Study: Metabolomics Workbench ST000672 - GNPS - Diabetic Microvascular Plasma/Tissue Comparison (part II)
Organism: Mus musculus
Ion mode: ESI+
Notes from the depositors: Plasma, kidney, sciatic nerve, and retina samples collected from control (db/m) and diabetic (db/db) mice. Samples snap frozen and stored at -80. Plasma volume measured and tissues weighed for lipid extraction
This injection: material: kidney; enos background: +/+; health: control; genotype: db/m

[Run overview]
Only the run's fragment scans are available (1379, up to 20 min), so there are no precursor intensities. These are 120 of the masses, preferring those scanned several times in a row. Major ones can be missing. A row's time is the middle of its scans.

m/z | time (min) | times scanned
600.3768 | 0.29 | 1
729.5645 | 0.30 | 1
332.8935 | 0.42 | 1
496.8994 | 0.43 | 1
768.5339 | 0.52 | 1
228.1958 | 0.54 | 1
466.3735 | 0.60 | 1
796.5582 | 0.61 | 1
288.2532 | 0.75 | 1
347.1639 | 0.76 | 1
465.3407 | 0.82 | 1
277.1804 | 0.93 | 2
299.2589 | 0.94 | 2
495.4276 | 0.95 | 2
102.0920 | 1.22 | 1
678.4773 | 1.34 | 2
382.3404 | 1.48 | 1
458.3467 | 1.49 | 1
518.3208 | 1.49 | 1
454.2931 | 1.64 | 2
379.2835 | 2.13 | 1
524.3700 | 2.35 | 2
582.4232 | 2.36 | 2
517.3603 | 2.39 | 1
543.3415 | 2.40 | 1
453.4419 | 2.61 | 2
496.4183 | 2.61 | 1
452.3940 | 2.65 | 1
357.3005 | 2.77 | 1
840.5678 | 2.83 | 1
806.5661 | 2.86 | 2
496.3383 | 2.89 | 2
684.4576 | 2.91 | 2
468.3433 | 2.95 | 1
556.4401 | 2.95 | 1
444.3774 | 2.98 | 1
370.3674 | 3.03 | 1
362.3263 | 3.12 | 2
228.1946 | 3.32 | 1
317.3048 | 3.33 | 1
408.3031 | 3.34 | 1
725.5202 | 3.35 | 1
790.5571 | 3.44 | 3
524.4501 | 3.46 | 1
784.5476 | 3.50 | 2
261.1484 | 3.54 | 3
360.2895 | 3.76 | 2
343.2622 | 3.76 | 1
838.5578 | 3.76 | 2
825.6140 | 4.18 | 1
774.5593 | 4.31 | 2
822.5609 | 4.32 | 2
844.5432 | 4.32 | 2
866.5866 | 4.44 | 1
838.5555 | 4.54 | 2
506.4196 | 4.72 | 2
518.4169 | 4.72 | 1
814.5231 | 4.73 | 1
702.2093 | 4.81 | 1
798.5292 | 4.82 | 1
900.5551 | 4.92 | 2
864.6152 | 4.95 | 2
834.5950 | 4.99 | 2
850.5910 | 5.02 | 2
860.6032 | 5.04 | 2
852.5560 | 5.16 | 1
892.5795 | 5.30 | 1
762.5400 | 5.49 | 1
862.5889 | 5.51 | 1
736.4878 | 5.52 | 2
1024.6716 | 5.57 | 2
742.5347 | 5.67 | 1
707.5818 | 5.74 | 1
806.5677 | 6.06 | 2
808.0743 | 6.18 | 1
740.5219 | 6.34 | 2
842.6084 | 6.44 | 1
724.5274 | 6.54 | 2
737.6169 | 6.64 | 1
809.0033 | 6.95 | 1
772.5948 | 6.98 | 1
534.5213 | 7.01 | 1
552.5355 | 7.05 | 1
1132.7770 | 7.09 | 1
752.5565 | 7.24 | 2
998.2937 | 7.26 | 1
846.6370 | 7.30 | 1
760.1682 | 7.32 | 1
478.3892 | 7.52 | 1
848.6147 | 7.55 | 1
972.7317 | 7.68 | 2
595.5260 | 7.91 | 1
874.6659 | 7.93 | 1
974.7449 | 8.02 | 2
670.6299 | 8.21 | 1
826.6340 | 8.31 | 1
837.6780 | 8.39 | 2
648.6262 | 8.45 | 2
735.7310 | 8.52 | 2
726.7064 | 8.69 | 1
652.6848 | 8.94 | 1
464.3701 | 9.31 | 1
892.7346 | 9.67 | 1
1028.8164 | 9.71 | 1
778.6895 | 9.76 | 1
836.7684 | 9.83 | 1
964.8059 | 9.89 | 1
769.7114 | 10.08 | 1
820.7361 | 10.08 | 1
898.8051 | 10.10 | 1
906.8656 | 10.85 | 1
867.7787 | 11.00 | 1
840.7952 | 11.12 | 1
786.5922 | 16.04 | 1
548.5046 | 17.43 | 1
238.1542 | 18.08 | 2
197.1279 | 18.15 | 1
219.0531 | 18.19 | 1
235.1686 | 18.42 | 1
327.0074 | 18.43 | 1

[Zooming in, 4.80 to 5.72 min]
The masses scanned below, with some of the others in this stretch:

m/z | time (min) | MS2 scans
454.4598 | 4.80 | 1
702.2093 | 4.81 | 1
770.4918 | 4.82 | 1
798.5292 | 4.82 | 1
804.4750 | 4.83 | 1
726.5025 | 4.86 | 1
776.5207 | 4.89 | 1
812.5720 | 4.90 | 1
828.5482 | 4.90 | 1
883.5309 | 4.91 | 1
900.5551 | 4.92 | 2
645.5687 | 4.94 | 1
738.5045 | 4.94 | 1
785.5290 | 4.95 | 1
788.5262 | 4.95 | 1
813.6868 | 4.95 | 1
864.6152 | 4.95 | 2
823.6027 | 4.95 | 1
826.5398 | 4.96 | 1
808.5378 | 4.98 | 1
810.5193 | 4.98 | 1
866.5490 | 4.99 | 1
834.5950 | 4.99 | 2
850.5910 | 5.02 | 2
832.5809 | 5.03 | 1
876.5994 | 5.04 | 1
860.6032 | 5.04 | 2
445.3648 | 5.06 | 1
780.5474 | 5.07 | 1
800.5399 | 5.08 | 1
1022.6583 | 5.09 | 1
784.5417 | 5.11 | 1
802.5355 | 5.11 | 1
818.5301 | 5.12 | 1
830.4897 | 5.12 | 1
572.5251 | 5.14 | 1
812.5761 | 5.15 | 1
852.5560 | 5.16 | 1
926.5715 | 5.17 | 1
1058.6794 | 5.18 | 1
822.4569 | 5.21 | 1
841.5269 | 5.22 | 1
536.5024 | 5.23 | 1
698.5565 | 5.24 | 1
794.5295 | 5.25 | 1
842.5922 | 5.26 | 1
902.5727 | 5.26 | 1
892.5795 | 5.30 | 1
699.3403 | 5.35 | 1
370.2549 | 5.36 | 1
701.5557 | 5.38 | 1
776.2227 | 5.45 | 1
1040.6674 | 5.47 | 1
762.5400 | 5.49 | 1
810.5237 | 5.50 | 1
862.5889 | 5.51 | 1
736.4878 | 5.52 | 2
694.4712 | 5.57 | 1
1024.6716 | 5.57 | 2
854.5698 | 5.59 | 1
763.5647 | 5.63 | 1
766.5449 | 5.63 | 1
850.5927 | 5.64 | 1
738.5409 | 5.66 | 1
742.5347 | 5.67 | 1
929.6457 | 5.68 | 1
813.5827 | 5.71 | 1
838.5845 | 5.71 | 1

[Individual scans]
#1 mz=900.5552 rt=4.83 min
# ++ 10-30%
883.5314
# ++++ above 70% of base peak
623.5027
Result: Ion C47H83NO13P+, likely [M+NH4]+ of C47H79O13P; structure open.
Annotated peaks: m/z 883.5314 C47H80O13P+ (loss of NH3)

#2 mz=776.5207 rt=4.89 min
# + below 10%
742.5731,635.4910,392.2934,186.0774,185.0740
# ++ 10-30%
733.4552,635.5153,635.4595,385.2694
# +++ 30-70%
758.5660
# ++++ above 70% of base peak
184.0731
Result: Lipid: PC 36:7 (C44H74NO8P, [M+H]+).
Annotated peaks: m/z 385.2694 C18H42O6P+; m/z 635.4595 C41H64O3P+; m/z 635.5153 C39H72O4P+

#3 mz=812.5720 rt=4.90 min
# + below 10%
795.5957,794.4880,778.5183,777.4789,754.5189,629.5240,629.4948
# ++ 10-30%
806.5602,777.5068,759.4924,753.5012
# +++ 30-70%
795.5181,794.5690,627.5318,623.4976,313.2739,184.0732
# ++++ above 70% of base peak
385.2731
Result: Best ion formula, uncertain: C45H83NO9P+.
Annotated peaks: m/z 313.2739 C19H37O3+; m/z 794.5690 C45H81NO8P+ (loss of H2O)

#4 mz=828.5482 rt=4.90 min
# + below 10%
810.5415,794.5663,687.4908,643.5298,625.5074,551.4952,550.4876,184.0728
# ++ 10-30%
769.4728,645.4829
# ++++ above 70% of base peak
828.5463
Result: Ion C46H80NNaO8P+, likely [M+Na]+ of C46H80NO8P; structure open.
Annotated peaks: m/z 769.4728 C43H71NaO8P+ (loss of C3H9N); m/z 810.5415 C46H78NNaO7P+ (loss of H2O); m/z 828.5463 precursor

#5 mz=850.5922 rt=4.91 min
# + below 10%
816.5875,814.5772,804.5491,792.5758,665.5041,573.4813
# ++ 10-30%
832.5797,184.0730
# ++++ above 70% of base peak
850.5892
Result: Likely the lipid PC 40:6;O (C48H84NO9P, [M+H]+).
Annotated peaks: m/z 804.5491 C46H79NO8P+ (loss of C2H6O); m/z 814.5772 C48H81NO7P+ (loss of 2 H2O); m/z 832.5797 C48H83NO8P+ (loss of H2O); m/z 850.5892 precursor

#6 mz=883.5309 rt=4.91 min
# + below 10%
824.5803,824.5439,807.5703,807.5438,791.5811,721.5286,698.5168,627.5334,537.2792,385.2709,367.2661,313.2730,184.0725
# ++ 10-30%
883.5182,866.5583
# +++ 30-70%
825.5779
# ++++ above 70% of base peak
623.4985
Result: Comes out with scan 1, and the two masses fit one molecule, C47H79O13P, as [M+NH4]+ there and [M+H]+ here. The ion is then C47H80O13P+.
Annotated peaks: m/z 627.5334 C41H71O4+

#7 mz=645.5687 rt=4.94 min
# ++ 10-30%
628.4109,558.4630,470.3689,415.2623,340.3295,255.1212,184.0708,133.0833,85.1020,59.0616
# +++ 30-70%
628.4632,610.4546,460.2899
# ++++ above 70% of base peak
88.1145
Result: Fragments with one fitting formula: 85.1020 C6H13+, 59.0616 C2H7N2+.

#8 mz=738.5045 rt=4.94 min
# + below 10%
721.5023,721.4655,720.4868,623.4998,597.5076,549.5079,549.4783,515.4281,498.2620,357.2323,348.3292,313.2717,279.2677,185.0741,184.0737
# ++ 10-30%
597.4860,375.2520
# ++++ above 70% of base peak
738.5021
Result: Best ion formula, uncertain: C41H73NO8P+. Likely class: Glycerophospholipids.
Annotated peaks: m/z 279.2677 C19H35O+; m/z 313.2717 C19H37O3+; m/z 348.3292 C23H42NO+; m/z 375.2520 C23H35O4+; m/z 498.2620 C25H41NO7P+; m/z 549.5079 C39H65O+; m/z 623.4998 C37H70NO4P+•; m/z 721.5023 C41H72NO7P+•; m/z 738.5021 precursor

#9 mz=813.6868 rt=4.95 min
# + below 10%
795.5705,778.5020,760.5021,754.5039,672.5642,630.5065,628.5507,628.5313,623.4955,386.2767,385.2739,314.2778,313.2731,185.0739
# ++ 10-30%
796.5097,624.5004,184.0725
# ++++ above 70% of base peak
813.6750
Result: Level 3: SM 42:2;O2 | C47H93N2O6P | [M+H]+.
Annotated peaks: m/z 313.2731 C19H37O3+; m/z 624.5004 C36H69N2O4P+•

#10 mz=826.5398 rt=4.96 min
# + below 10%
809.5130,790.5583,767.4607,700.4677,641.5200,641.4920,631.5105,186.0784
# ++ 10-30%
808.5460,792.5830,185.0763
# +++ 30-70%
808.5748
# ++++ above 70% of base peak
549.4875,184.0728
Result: PI 32:1, C41H77O13P, [M+NH4]+; phosphatidylinositol by its class-specific fragments.
Annotated peaks: m/z 549.4875 C35H65O4+; m/z 641.4920 C37H70O6P+; m/z 809.5130 C41H78O13P+ (loss of NH3)

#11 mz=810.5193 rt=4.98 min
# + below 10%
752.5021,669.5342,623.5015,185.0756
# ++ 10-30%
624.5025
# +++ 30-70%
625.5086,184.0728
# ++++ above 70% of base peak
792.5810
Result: Best ion formula, uncertain: C44H75NO10P+. What was isolated is the M+2 isotope of that ion.

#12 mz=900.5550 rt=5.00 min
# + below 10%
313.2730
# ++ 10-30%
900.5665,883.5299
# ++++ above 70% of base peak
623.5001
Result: Ion C47H83NO13P+, likely [M+NH4]+ of C47H79O13P; structure open.
Annotated peaks: m/z 883.5299 C47H80O13P+ (loss of NH3); m/z 900.5665 precursor

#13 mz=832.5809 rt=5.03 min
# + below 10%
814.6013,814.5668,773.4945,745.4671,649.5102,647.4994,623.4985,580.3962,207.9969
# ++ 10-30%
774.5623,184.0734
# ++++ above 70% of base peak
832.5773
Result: Appears at about the same time as scan 5, and the two masses fit one molecule, C48H84NO9P, as [M+H]+ there and [M+H-H2O]+ here. Without that clue: Lipid: PC 40:7 (C48H82NO8P, [M+H]+).
Annotated peaks: m/z 774.5623 C46H79O7P+•; m/z 832.5773 precursor

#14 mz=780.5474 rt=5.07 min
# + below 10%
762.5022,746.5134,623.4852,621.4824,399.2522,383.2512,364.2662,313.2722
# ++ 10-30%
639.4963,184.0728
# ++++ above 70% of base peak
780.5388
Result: PC 36:5, C44H78NO8P, [M+H]+; phosphatidylcholine by its class-specific fragments.
Annotated peaks: m/z 313.2722 C19H37O3+; m/z 364.2662 C25H34NO+; m/z 746.5134 C43H73NO7P+

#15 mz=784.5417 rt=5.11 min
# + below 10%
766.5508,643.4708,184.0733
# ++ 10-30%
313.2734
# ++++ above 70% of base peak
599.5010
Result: Best ion formula, uncertain: C43H79NO9P+.
Annotated peaks: m/z 313.2734 C19H37O3+; m/z 599.5010 C39H67O4+; m/z 643.4708 C36H68O7P+

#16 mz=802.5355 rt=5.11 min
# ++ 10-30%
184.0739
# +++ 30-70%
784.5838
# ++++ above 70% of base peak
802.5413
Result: Appears at about the same time as scan 14, and together they fit one molecule, C44H78NO8P, as [M+H]+ there and [M+Na]+ here. Going by this scan only: Level 3: PC 38:8 | C46H76NO8P | [M+H]+.

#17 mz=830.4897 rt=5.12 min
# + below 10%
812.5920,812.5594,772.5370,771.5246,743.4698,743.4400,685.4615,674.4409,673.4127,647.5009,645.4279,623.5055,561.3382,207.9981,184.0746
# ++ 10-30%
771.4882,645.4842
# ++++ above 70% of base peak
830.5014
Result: Composition C44H74NNaO10P+; not identified further.

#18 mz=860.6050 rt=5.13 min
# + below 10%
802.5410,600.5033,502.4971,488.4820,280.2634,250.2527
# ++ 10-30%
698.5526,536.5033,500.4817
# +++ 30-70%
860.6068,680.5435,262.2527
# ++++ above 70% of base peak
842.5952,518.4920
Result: Tentatively the lipid Hex2Cer 34:2;O2 (C46H85NO13, [M+H]+).
Annotated peaks: m/z 262.2527 C18H32N+; m/z 500.4817 C34H62NO+; m/z 518.4920 C34H64NO2+; m/z 536.5033 C34H66NO3+; m/z 680.5435 C40H74NO7+; m/z 698.5526 C40H76NO8+; m/z 842.5952 C46H84NO12+ (loss of H2O); m/z 860.6068 precursor

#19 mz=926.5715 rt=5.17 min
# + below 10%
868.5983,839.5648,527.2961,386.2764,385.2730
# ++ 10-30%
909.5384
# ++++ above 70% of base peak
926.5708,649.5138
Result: Fragments are those of a phosphatidylinositol. Mass fits PI 40:7, C49H81O13P, as [M+NH4]+.

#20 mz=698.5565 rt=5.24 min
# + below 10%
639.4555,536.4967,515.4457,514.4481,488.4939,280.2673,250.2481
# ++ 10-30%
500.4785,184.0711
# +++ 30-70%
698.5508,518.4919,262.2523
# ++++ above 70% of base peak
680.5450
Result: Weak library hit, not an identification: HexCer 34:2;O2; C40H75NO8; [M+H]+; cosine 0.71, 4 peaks. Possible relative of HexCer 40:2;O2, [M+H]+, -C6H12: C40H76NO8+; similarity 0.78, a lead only. Mass differences fit H2O to 680.5450, C6H12O6 to 518.4919.

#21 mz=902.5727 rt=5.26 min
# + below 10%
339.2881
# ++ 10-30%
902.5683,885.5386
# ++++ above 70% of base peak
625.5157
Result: Ion C47H85NO13P+, likely [M+NH4]+ of C47H81O13P; structure open. A better scan would help confirm this.
Annotated peaks: m/z 339.2881 C21H39O3+; m/z 902.5683 precursor

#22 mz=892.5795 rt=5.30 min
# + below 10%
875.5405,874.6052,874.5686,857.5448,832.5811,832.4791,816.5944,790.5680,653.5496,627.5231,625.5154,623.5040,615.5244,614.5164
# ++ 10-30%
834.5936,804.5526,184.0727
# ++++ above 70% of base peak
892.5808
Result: The ion is best explained as C53H83NO8P+.
Annotated peaks: m/z 614.5164 C39H68NO4+; m/z 857.5448 C53H78O7P+ (loss of H2O + NH3); m/z 874.5686 C53H81NO7P+ (loss of H2O); m/z 892.5808 precursor

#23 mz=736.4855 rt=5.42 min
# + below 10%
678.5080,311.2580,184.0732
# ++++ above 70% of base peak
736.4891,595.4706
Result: Lipid: PE 36:6 (C41H70NO8P, [M+H]+).
Annotated peaks: m/z 311.2580 C19H35O3+; m/z 736.4891 precursor

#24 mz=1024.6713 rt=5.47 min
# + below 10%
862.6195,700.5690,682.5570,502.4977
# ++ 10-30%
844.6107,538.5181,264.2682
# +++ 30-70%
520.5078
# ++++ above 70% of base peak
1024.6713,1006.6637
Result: Ion C52H98NO18+, likely [M+H]+ of C52H97NO18; structure open.
Chance of each structure for C52H97NO18 [M+H]+: 27% CCCCCCCCCCCCCC=CC(O)C(COC1OC(CO)C(OC2OC(CO)C(OC3OC(CO)C(O)C(O)C3O)C(O)C2O)C(O)C1O)NC(=O)CCCCCCCCCCCCCCC; 7% iGb3Cer d18:1/16:0, CCCCCCCCCCCCCC=CC(O)C(COC1OC(CO)C(OC2OC(CO)C(O)C(OC3OC(CO)C(O)C(O)C3O)C2O)C(O)C1O)NC(=O)CCCCCCCCCCCCCCC; 4% CCCCCCCCCCCCCC=CC(O)C(COC1OC(COC2OC(COC3OC(CO)C(O)C(O)C3O)C(O)C(O)C2O)C(O)C(O)C1O)NC(=O)CCCCCCCCCCCCCCC; 62% something else
Annotated peaks: m/z 264.2682 C18H34N+; m/z 502.4977 C34H64NO+; m/z 682.5570 C40H76NO7+; m/z 844.6107 C46H86NO12+; m/z 1006.6637 C52H96NO17+ (loss of H2O); m/z 1024.6713 precursor

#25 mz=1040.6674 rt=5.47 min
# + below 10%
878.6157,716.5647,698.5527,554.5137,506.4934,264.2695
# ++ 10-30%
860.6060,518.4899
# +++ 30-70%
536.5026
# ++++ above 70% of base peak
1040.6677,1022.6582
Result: Mass differences fit H2O to 1022.6582, C6H12O6 to 860.6060.

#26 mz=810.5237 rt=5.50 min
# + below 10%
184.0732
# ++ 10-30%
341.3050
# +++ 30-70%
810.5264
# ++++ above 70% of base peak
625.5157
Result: Fragments are those of a phosphatidylserine. Mass fits PS 38:5, C44H76NO10P, as [M+H]+.
Annotated peaks: m/z 341.3050 C21H41O3+; m/z 810.5264 precursor

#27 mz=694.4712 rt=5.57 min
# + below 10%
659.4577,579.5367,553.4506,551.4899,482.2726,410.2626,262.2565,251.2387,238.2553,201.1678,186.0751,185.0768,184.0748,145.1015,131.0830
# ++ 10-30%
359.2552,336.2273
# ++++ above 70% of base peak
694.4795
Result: Mass differences fit C2H8NO4P to 553.4506. Fragments with one fitting formula: 145.1015 C11H13+.

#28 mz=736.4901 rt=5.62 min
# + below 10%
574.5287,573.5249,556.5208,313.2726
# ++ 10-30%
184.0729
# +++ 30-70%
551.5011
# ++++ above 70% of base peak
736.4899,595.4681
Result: Composition C41H71NO8P+; not identified further.

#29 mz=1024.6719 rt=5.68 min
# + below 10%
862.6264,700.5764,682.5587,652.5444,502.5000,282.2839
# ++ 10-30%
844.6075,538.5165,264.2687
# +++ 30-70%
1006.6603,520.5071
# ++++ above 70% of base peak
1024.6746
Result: Composition C52H98NO18+; not identified further.

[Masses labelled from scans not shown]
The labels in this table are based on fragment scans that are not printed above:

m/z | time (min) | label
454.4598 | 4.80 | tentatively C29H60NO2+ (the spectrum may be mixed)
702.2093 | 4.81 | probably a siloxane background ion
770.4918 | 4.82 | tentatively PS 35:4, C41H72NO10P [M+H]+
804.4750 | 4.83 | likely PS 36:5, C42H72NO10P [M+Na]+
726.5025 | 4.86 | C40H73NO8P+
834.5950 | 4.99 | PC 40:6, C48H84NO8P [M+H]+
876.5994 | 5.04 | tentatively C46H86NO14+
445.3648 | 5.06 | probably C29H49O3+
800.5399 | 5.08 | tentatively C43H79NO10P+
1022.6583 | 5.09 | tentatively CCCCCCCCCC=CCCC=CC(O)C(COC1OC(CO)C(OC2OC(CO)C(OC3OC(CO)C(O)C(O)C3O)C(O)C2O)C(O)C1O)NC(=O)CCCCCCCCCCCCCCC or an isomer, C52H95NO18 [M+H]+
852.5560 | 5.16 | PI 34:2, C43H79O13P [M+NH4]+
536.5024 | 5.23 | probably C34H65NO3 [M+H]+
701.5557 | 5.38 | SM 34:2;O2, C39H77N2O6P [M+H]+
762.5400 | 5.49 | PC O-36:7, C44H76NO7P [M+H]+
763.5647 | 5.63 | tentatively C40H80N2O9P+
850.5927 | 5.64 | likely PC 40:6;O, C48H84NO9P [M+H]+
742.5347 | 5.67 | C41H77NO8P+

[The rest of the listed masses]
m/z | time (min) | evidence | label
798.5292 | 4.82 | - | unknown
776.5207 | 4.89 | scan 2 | PC 36:7, C44H74NO8P [M+H]+
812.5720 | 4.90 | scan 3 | tentatively C45H83NO9P+
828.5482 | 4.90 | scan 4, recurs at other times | probably C46H80NO8P [M+Na]+ (perhaps background, or a peak's tail)
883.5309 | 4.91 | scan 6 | probably C47H79O13P [M+H]+
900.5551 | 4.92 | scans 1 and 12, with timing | probably [M+NH4]+ of the molecule that gives 883.5309 (C47H79O13P)
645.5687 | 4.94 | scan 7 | unknown
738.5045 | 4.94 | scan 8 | tentatively C41H73NO8P+
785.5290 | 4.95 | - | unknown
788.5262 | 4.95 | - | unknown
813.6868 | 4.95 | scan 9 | SM 42:2;O2, C47H93N2O6P [M+H]+
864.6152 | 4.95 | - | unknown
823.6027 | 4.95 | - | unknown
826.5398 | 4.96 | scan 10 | PI 32:1, C41H77O13P [M+NH4]+
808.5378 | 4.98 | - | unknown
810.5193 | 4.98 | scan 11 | perhaps an isotope peak of C44H75NO10P+
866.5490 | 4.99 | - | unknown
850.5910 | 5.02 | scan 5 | likely PC 40:6;O, C48H84NO9P [M+H]+
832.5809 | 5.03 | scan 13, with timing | PC 40:7, C48H82NO8P [M+H]+, though it may just be [M+H-H2O]+ of the molecule that gives 850.5910 (likely PC 40:6;O)
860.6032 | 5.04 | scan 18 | tentatively Hex2Cer 34:2;O2, C46H85NO13 [M+H]+
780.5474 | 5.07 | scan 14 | PC 36:5, C44H78NO8P [M+H]+
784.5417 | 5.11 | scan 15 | tentatively C43H79NO9P+
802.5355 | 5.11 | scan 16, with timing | PC 38:8, C46H76NO8P [M+H]+, though it may just be [M+Na]+ of the molecule that gives 780.5474 (PC 36:5)
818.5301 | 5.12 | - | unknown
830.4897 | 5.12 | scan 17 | probably C44H74NNaO10P+
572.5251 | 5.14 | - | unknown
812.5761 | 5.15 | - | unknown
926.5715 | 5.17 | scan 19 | PI 40:7, C49H81O13P [M+NH4]+
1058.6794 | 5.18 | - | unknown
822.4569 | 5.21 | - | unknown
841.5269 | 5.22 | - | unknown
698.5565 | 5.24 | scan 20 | unknown
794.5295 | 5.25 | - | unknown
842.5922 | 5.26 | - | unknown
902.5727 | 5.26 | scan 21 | probably C47H81O13P [M+NH4]+
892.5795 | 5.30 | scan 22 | C53H83NO8P+
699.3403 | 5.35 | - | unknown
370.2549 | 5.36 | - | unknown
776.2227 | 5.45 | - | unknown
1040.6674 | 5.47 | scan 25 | unknown
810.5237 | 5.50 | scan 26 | PS 38:5, C44H76NO10P [M+H]+
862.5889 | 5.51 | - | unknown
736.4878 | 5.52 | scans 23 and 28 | PE 36:6, C41H70NO8P [M+H]+
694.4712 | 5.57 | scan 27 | unknown
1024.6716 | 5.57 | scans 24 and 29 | probably C52H97NO18 [M+H]+
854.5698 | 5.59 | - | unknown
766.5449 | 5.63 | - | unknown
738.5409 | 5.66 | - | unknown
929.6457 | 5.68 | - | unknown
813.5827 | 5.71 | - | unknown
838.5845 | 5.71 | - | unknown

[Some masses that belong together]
- At 4.91 min, 2 masses probably come from one molecule, C47H79O13P: 883.5309 [M+H]+ and 900.5551 [M+NH4]+.